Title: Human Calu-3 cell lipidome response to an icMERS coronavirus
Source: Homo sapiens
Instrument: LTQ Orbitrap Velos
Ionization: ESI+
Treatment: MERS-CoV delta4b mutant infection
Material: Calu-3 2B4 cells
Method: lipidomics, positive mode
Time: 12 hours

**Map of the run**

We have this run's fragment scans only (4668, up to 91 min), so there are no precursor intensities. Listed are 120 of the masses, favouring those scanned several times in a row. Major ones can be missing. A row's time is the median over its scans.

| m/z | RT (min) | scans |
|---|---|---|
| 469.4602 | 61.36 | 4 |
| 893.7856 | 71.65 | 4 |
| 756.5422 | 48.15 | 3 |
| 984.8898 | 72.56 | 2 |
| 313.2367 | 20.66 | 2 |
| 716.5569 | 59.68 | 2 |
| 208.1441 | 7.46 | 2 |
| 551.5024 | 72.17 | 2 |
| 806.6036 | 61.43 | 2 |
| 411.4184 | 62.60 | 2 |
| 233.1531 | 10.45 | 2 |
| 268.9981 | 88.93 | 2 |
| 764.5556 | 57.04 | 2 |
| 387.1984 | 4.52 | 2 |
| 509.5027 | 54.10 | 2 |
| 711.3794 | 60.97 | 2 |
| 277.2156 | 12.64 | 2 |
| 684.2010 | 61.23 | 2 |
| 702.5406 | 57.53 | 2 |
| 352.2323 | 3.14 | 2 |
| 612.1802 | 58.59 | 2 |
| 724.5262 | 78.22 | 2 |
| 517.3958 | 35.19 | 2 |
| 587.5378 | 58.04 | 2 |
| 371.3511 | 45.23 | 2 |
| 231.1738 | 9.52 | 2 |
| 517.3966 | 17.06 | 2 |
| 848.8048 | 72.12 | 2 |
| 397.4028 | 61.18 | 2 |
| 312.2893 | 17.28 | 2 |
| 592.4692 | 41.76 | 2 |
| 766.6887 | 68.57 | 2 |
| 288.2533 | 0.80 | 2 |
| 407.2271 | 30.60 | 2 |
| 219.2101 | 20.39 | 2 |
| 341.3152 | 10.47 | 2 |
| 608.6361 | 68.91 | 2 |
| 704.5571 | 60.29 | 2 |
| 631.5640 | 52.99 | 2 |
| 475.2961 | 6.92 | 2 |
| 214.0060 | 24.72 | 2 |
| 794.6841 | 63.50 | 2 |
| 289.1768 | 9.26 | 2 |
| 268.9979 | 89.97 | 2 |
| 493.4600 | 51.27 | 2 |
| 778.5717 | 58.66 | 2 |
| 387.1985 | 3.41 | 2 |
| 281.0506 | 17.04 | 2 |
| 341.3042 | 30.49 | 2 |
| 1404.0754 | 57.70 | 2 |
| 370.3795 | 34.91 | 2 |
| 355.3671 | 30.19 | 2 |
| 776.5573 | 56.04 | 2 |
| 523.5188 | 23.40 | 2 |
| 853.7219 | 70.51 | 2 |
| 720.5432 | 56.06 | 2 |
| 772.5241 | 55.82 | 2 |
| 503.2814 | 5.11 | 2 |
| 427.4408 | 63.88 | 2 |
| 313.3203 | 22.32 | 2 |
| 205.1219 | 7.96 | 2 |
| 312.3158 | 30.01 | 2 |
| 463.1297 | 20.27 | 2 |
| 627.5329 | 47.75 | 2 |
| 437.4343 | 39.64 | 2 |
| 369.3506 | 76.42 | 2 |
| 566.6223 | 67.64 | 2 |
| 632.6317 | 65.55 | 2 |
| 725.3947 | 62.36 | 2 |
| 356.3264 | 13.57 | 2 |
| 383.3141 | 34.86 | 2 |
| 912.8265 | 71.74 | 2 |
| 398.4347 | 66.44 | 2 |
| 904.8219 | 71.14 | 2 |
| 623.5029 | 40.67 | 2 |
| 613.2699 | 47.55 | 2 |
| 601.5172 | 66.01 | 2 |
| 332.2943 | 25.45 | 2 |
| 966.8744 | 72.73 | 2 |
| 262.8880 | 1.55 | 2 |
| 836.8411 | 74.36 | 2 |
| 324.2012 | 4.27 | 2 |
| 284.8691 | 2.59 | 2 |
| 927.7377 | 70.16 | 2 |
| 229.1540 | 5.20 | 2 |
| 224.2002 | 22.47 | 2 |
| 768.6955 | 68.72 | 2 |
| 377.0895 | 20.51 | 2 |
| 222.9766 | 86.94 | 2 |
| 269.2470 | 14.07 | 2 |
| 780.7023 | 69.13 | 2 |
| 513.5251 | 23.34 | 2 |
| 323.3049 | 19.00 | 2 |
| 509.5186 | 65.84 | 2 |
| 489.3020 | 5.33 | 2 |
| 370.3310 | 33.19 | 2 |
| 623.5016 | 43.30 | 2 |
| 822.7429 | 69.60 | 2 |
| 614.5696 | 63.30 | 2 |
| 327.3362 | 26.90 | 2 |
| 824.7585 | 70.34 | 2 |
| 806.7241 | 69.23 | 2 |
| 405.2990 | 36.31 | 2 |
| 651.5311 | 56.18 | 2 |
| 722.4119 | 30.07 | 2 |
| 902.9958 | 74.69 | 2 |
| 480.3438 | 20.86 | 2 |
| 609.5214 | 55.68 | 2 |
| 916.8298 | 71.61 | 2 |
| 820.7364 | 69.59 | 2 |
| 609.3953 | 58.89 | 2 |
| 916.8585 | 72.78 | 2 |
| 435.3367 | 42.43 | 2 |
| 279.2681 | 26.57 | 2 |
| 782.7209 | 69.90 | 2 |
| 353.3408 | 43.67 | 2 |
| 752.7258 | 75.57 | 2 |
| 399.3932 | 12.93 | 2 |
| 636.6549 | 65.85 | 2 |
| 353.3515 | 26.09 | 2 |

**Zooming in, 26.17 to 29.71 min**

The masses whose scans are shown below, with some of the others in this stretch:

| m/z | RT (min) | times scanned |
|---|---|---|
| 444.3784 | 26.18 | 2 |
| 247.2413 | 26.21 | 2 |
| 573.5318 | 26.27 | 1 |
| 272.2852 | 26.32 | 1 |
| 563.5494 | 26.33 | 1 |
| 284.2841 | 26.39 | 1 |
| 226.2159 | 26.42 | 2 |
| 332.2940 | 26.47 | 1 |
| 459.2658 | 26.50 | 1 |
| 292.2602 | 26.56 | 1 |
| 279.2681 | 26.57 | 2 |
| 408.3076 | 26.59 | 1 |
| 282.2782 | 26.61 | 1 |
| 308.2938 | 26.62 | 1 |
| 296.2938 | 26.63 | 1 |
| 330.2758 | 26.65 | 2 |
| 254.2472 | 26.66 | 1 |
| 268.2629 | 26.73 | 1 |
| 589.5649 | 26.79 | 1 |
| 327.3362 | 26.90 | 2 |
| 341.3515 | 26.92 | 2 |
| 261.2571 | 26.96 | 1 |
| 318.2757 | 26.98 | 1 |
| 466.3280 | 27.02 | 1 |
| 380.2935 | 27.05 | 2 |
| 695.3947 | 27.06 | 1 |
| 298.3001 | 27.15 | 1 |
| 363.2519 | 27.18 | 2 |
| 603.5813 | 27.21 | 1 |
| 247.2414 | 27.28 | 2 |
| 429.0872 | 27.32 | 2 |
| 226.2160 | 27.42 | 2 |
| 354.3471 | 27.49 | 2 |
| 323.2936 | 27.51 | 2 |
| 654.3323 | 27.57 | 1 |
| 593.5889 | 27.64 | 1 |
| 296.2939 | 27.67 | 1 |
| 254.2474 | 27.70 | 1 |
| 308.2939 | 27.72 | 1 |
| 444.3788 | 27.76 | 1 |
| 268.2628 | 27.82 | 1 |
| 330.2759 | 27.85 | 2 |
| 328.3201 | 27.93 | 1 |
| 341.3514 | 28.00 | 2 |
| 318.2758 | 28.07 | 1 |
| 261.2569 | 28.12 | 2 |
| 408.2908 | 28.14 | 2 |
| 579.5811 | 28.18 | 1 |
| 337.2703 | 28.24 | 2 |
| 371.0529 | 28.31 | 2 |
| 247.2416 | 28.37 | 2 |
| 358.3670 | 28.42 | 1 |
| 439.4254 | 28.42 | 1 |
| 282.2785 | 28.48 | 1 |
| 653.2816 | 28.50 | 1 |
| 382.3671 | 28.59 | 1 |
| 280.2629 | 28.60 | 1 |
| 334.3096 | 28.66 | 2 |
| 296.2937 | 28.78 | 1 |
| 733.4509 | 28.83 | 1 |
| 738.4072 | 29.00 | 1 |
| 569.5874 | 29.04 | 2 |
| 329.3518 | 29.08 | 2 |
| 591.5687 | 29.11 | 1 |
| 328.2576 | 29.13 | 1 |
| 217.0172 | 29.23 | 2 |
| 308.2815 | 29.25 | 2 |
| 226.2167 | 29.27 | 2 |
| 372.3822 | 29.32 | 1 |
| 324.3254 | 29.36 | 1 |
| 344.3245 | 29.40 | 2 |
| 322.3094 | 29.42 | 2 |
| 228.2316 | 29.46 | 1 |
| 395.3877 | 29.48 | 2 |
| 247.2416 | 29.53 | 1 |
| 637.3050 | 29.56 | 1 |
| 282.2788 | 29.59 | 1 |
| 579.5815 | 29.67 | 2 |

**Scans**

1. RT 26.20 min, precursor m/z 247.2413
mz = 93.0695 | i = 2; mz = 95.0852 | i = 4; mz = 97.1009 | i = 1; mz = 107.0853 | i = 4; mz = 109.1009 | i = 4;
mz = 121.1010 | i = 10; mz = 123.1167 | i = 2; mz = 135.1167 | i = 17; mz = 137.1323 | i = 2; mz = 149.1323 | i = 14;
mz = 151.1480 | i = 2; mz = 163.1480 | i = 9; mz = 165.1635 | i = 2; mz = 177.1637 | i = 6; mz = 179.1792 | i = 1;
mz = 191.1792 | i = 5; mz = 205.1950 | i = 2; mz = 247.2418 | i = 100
The ion is C18H31+.

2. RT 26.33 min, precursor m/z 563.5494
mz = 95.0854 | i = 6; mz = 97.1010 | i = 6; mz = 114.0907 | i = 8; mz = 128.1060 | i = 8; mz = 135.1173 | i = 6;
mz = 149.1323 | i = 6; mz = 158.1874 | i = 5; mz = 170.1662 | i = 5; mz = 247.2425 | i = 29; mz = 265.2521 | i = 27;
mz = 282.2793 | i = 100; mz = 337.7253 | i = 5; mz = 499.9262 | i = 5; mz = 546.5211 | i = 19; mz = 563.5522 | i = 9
The ion is C36H71N2O2+. Class: Fatty Acyls.

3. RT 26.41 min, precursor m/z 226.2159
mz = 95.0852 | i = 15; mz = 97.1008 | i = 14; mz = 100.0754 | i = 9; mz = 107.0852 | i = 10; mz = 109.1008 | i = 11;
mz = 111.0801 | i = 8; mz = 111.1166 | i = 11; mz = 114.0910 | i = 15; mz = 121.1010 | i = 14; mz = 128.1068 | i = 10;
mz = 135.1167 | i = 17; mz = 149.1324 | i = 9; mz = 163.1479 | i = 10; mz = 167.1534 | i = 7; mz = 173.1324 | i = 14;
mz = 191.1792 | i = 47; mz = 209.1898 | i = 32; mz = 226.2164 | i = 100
The ion is C14H28NO+. Class: Fatty Acyls.

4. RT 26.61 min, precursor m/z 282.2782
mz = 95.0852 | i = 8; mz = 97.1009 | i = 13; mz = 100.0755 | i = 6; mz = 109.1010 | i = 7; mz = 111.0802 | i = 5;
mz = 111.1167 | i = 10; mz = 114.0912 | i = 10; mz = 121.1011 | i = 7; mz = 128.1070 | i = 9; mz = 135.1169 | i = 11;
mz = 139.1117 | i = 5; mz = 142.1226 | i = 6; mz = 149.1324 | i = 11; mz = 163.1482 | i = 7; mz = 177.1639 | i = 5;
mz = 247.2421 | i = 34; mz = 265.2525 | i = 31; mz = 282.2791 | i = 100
[M+H]+ of FA 18:1 amide, C18H35NO; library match, given at the level the spectrum supports. Double-bond position and branching are not determined. Compound class: fatty acid amide.

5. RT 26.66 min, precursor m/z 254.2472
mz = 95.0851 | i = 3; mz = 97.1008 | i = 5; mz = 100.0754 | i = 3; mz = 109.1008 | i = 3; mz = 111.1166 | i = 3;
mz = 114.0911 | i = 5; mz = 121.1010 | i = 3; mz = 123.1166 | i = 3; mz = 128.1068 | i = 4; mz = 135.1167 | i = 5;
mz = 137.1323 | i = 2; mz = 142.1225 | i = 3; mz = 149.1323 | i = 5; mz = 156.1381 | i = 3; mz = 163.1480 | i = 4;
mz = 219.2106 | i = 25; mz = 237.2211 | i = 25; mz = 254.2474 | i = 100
Likely formula C16H31NO ([M+H]+, ion C16H32NO+).

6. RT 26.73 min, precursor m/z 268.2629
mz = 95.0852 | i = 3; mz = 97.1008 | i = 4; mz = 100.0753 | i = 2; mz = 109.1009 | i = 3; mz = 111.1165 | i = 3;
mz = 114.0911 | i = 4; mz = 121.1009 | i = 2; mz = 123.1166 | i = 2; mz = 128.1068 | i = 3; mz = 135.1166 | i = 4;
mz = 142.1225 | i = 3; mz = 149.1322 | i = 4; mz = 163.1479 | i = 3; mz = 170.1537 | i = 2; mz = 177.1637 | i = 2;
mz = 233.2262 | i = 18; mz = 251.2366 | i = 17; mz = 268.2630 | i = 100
The ion is C17H34NO+.

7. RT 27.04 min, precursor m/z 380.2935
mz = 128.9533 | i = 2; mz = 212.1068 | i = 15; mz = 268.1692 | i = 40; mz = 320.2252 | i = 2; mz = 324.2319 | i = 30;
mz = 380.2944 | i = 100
Likely formula C26H37NO ([M+H]+, ion C26H38NO+).
Possible structures for C26H37NO [M+H]+ (probability): 22% 2-phenyl-N-(2,4,6-tritert-butylphenyl)acetamide, CC(C)(C)c1cc(C(C)(C)C)c(NC(=O)Cc2ccccc2)c(C(C)(C)C)c1; 4% Cc1ccc(C(=O)Nc2c(C(C)(C)C)cc(C(C)(C)C)cc2C(C)(C)C)cc1 (in silico); 74% none of these

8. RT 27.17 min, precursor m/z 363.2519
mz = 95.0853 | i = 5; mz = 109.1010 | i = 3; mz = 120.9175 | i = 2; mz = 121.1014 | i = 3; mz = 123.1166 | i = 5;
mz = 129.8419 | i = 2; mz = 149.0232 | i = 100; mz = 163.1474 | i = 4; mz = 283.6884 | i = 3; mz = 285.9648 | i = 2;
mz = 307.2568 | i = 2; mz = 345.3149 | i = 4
Likely formula C22H34O4 ([M+H]+, ion C22H35O4+). Class: Benzene and substituted derivatives.
Possible structures for C22H34O4 [M+H]+ (probability): 9% Diheptyl phthalate, CCCCCCCOC(=O)c1ccccc1C(=O)OCCCCCCC; 5% 2-tetradecoxycarbonylbenzoic acid, CCCCCCCCCCCCCCOC(=O)c1ccccc1C(=O)O; 4% Diisoheptyl phthalate, CC(C)CCCCOC(=O)c1ccccc1C(=O)OCCCCC(C)C; 82% none of these

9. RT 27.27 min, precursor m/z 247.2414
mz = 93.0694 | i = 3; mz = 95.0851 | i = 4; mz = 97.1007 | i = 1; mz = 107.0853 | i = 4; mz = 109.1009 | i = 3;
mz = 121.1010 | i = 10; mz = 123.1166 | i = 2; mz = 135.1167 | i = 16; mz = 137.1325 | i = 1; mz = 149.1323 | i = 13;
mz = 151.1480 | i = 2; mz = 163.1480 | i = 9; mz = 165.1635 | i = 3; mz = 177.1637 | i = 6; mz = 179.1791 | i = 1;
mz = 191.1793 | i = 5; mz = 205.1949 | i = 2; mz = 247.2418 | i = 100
The ion is C18H31+.

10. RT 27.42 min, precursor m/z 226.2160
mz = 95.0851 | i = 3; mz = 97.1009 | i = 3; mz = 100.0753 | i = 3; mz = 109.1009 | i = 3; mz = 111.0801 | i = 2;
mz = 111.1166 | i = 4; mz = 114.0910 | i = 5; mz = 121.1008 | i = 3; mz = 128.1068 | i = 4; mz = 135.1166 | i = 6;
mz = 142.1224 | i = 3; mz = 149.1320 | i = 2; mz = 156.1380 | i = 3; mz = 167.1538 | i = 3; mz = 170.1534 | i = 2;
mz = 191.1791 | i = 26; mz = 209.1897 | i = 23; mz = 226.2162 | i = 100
The ion is C14H28NO+. Class: Fatty Acyls.

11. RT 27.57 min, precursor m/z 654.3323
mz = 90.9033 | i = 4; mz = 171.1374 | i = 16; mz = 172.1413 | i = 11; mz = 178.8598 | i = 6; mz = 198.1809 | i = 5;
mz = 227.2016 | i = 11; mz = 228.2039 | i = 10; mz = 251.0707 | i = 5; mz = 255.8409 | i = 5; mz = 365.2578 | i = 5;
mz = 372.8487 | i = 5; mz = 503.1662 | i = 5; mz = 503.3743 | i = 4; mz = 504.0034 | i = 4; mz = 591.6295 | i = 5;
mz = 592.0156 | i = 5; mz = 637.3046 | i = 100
Tentative formulas, best first: C30H56NO10S2+, score 0.32; C42H44N3O4+, score 0.21.

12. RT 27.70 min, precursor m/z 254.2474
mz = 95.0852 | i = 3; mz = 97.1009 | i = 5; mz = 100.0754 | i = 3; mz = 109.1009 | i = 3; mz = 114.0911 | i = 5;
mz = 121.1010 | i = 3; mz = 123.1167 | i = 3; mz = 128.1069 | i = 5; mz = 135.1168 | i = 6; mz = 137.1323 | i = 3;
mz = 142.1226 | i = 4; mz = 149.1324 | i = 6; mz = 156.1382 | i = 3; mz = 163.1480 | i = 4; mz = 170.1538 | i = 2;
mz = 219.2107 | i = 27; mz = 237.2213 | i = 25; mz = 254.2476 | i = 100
Likely formula C16H31NO ([M+H]+, ion C16H32NO+). Class: Fatty Acyls.

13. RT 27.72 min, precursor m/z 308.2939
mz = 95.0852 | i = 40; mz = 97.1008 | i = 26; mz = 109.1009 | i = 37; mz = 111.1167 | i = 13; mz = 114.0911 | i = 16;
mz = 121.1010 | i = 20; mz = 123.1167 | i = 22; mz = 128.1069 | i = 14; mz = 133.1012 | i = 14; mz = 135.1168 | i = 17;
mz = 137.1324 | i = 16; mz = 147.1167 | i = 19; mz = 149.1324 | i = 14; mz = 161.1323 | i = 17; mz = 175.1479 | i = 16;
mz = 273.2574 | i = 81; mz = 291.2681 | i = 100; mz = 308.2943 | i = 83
Neutral losses: NH3 to 291.2681, H2O + NH3 to 273.2574. Probably FA 20:2 amide, C20H37NO, as [M+H]+.

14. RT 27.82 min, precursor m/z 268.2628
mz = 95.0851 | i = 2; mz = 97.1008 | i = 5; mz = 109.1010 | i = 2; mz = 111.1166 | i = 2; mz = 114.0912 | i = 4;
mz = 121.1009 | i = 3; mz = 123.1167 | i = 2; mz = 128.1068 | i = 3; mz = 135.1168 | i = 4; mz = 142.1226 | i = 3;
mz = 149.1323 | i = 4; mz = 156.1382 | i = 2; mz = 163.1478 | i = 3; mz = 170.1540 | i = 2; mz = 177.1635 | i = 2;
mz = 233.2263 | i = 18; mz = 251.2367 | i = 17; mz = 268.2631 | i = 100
The ion is C17H34NO+.

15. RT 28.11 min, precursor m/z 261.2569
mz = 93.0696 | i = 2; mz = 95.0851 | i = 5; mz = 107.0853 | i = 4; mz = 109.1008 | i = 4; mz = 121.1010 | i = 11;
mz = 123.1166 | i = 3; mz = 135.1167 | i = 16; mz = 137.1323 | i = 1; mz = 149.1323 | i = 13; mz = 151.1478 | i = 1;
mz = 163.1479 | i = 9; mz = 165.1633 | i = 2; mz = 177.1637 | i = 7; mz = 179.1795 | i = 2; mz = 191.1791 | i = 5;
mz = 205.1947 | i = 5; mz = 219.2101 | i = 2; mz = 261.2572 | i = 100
The ion is C19H33+. Class: Unsaturated hydrocarbons.

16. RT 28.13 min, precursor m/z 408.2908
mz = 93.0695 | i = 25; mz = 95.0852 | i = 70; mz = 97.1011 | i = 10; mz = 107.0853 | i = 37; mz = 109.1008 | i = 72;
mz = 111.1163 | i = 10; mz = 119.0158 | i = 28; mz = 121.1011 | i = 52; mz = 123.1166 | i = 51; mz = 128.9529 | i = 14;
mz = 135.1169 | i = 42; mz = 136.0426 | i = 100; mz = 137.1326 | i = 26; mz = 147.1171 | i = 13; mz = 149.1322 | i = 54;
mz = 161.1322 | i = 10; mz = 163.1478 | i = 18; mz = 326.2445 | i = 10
Likely formula C24H41NO2S ([M+H]+, ion C24H42NO2S+). Class: Prenol lipids.
Possible structures for C24H41NO2S [M+H]+ (probability): 33% COC(=O)C(N)CSCC=C(C)CCC=C(C)CCC=C(C)CCC=C(C)C; 5% COC(=O)C(CS)NCC=C(C)CCC=C(C)CCC=C(C)CCC=C(C)C; 3% COC(=O)C(N)CSC(C=C(C)CCC=C(C)C)CC=C(C)CCC=C(C)C; 59% none of these

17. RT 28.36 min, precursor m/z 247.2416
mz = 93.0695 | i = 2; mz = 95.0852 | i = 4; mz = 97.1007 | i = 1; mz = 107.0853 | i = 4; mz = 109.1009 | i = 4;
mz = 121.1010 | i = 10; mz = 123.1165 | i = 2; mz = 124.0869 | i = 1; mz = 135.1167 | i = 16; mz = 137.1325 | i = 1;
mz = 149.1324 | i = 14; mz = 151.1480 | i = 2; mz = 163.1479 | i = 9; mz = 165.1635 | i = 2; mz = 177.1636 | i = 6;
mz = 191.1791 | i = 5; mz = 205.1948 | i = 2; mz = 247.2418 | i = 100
The ion is C18H31+.

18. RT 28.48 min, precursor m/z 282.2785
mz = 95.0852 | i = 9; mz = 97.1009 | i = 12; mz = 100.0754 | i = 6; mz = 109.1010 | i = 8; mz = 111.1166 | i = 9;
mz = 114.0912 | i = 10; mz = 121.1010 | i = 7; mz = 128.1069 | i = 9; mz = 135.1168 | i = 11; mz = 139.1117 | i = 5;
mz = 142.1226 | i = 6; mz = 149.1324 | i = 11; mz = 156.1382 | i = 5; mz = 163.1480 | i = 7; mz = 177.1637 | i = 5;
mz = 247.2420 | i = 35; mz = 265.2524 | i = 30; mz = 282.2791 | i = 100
[M+H]+ of FA 18:1 amide, C18H35NO; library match, given at the level the spectrum supports.

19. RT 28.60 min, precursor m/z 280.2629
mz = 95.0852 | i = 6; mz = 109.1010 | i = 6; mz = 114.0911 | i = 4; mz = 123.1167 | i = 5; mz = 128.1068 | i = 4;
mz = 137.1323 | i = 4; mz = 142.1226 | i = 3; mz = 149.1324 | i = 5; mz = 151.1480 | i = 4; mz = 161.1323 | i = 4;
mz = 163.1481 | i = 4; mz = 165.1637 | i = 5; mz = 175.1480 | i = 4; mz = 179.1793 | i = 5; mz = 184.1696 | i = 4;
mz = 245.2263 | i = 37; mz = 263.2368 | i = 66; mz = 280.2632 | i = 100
The ion is C18H34NO+.

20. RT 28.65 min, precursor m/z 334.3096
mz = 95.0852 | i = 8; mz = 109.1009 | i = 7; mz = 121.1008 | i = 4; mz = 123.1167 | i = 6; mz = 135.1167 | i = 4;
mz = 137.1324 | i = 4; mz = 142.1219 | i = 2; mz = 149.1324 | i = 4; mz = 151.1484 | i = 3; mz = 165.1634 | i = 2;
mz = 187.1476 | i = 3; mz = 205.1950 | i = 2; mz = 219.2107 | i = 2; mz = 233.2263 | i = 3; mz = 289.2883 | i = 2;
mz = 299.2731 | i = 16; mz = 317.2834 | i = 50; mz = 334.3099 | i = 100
The ion is C22H40NO+.

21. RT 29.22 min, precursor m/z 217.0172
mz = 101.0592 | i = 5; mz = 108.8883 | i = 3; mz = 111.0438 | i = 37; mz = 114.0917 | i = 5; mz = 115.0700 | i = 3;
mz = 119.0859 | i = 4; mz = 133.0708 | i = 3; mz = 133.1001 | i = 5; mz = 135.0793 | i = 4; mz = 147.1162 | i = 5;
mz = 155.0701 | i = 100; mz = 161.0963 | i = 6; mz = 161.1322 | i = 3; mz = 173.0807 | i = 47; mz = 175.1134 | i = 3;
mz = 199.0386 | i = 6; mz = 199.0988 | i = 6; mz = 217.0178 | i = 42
Fragments with one fitting formula: 111.0438 C6H7O2+.

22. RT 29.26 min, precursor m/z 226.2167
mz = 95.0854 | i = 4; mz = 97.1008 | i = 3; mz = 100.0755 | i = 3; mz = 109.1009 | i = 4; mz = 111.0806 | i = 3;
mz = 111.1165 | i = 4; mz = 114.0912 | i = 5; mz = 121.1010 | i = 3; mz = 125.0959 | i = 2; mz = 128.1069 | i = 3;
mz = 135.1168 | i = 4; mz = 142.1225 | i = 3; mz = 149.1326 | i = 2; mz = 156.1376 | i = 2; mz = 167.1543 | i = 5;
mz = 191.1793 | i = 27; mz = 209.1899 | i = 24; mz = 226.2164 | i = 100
Neutral losses: NH3 to 209.1899, H2O + NH3 to 191.1793. Tentatively the lipid FA 14:1 amide (C14H27NO, [M+H]+).

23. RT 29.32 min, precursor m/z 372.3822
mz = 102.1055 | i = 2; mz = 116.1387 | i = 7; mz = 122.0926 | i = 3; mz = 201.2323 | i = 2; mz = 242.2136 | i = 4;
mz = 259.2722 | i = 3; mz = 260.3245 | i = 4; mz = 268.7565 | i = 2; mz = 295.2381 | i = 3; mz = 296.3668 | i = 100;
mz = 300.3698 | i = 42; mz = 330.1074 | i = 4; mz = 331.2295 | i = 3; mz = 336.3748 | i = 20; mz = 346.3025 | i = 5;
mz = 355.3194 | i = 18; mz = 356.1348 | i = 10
The ion is C23H50NO2+. A better scan would help confirm this.

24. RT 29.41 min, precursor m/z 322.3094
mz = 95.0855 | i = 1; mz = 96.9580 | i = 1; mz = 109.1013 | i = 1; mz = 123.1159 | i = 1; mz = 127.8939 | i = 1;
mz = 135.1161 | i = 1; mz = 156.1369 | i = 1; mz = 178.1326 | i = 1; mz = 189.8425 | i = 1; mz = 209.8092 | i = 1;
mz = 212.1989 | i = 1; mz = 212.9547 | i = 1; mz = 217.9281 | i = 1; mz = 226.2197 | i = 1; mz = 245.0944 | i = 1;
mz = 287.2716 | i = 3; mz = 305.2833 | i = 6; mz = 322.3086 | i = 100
The ion is C21H40NO+.

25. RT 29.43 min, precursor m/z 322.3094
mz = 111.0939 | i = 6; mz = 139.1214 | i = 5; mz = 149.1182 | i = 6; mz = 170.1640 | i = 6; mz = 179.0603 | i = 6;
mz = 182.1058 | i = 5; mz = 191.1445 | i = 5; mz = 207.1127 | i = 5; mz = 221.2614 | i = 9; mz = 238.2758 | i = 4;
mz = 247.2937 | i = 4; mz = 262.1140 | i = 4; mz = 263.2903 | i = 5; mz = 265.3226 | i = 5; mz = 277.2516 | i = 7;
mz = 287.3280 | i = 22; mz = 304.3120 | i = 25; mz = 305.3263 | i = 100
The ion is C21H40NO+. A better scan would help confirm this. Much of the strong signal is not assigned to this ion.

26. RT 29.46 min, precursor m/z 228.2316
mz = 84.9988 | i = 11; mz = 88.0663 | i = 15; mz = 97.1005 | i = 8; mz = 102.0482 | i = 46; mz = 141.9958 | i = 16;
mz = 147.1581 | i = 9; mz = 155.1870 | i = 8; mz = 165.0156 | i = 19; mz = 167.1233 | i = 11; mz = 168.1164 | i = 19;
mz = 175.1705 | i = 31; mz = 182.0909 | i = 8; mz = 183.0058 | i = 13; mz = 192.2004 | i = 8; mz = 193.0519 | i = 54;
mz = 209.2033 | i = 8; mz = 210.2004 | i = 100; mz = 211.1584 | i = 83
Ion formula probably C14H30NO+. A better scan would help confirm this. Much of the strong signal is not assigned to this ion.

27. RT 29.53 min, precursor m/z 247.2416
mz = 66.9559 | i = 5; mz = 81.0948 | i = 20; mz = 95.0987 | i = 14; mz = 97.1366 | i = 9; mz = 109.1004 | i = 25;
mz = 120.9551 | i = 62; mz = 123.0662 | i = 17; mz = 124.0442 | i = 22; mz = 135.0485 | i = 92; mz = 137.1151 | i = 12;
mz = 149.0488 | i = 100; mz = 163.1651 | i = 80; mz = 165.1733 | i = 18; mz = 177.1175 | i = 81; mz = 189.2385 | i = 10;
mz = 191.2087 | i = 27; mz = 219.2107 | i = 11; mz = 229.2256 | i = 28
Neutral losses: C2H4 to 219.2107. The ion is C18H31+. A better scan would help confirm this. Much of the strong signal is not assigned to this ion.

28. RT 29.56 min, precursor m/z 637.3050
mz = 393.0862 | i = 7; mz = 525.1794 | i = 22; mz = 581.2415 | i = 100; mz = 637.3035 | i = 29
Neutral losses: C4H8 to 581.2415. Tentative formulas, best first: C29H49O15+, score 0.80. The first would be C29H48O15 as [M+H]+.

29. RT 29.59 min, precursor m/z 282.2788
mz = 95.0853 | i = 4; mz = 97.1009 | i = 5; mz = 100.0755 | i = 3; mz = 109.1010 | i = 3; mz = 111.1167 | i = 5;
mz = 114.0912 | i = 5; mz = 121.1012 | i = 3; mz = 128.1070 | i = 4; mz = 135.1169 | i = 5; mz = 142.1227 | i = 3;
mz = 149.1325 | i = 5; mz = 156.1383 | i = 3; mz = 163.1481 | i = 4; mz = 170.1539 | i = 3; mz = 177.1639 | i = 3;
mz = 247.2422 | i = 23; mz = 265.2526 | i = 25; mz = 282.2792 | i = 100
Neutral losses: NH3 to 265.2526, H2O + NH3 to 247.2422. Tentatively the lipid FA 18:1 amide (C18H35NO, [M+H]+).

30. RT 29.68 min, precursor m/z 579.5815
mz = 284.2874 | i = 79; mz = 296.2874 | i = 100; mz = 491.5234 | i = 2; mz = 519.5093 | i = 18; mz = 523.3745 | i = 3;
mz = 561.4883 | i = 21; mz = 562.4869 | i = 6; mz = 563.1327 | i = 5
Ion formula probably C37H75N2O2+. Much of the strong signal is not assigned to this ion.

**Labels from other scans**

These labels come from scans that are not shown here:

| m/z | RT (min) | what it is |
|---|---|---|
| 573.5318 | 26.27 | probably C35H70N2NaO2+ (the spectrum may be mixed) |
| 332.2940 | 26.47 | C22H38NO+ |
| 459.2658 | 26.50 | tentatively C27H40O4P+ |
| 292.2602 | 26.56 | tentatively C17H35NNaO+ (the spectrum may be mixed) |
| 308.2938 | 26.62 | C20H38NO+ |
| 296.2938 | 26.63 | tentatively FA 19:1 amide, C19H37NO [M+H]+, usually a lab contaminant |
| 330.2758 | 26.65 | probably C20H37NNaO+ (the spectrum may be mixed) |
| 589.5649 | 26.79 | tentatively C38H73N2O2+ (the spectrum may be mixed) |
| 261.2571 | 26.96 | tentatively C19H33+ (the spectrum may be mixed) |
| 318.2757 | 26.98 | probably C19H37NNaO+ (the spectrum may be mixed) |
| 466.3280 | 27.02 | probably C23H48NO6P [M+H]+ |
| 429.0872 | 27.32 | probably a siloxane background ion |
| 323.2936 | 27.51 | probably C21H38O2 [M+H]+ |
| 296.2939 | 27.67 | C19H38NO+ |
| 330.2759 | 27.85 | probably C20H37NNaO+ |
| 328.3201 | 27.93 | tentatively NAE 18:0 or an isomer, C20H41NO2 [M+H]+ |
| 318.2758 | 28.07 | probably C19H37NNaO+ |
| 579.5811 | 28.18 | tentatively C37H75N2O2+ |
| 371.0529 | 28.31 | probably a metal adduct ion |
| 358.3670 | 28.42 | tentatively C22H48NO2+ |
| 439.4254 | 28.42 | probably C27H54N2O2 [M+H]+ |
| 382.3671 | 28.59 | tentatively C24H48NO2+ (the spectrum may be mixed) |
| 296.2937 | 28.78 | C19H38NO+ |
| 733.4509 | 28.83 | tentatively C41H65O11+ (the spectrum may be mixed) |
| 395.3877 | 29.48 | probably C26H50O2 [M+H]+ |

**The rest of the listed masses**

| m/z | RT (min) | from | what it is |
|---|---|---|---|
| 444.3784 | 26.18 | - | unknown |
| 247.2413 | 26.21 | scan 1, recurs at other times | C18H31+ (perhaps background, or a peak's tail) |
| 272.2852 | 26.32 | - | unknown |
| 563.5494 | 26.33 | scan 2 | C36H71N2O2+ |
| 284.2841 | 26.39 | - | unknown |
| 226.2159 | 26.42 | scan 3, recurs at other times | C14H28NO+ (perhaps background, or a peak's tail) |
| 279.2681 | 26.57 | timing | probably [M+H-NH3]+ of the molecule that gives 296.2938 (tentatively FA 19:1 amide), usually a lab contaminant |
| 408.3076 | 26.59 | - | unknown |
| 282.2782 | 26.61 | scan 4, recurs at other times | putatively FA 18:1 amide, C18H35NO [M+H]+, usually a lab contaminant (perhaps background, or a peak's tail) |
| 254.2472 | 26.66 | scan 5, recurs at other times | probably C16H31NO [M+H]+ (perhaps background, or a peak's tail) |
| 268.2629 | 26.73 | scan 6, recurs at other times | C17H34NO+ (perhaps background, or a peak's tail) |
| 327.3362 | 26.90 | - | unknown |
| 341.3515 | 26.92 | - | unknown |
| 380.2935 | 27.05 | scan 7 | probably C26H37NO [M+H]+ |
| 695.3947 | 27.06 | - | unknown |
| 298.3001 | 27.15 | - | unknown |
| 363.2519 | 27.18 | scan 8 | probably C22H34O4 [M+H]+ |
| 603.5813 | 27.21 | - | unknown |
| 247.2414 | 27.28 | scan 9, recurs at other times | C18H31+ (perhaps background, or a peak's tail) |
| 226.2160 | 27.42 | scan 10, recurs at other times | C14H28NO+ (perhaps background, or a peak's tail) |
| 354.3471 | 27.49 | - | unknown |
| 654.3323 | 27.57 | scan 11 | unknown |
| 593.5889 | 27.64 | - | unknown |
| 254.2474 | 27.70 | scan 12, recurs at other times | probably C16H31NO [M+H]+ (perhaps background, or a peak's tail) |
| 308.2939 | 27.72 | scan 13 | likely FA 20:2 amide, C20H37NO [M+H]+ |
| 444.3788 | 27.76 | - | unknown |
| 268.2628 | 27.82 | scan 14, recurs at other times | C17H34NO+ (perhaps background, or a peak's tail) |
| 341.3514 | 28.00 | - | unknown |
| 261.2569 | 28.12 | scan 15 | C19H33+ |
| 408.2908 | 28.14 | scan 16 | probably C24H41NO2S [M+H]+ |
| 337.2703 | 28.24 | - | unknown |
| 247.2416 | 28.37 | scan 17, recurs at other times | C18H31+ (perhaps background, or a peak's tail) |
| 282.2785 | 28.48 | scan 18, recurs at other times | putatively FA 18:1 amide, C18H35NO [M+H]+, usually a lab contaminant (perhaps background, or a peak's tail) |
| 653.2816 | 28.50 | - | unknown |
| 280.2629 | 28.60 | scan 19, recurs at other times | C18H34NO+ (perhaps background, or a peak's tail) |
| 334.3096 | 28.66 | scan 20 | C22H40NO+ |
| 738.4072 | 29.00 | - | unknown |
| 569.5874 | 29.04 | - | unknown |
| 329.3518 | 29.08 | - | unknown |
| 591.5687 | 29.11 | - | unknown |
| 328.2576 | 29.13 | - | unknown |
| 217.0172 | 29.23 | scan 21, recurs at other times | unknown (perhaps background, or a peak's tail) |
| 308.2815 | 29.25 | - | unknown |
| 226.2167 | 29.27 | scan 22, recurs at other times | tentatively FA 14:1 amide, C14H27NO [M+H]+ (perhaps background, or a peak's tail) |
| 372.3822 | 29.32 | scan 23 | probably C23H50NO2+ |
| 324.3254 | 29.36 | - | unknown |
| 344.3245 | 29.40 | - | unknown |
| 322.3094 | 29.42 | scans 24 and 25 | C21H40NO+ |
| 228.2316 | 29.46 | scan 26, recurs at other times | tentatively C14H30NO+ (the spectrum may be mixed) (perhaps background, or a peak's tail) |
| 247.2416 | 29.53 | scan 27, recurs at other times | probably C18H31+ (the spectrum may be mixed) (perhaps background, or a peak's tail) |
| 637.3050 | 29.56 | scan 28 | unknown |
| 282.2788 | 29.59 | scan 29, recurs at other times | tentatively FA 18:1 amide, C18H35NO [M+H]+, usually a lab contaminant (perhaps background, or a peak's tail) |
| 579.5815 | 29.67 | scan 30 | tentatively C37H75N2O2+ (the spectrum may be mixed) |

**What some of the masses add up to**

- At 26.63 min, 2 masses probably come from one molecule, tentatively FA 19:1 amide (C19H37NO), usually a lab contaminant: 296.2938 [M+H]+ and 279.2681 [M+H-NH3]+.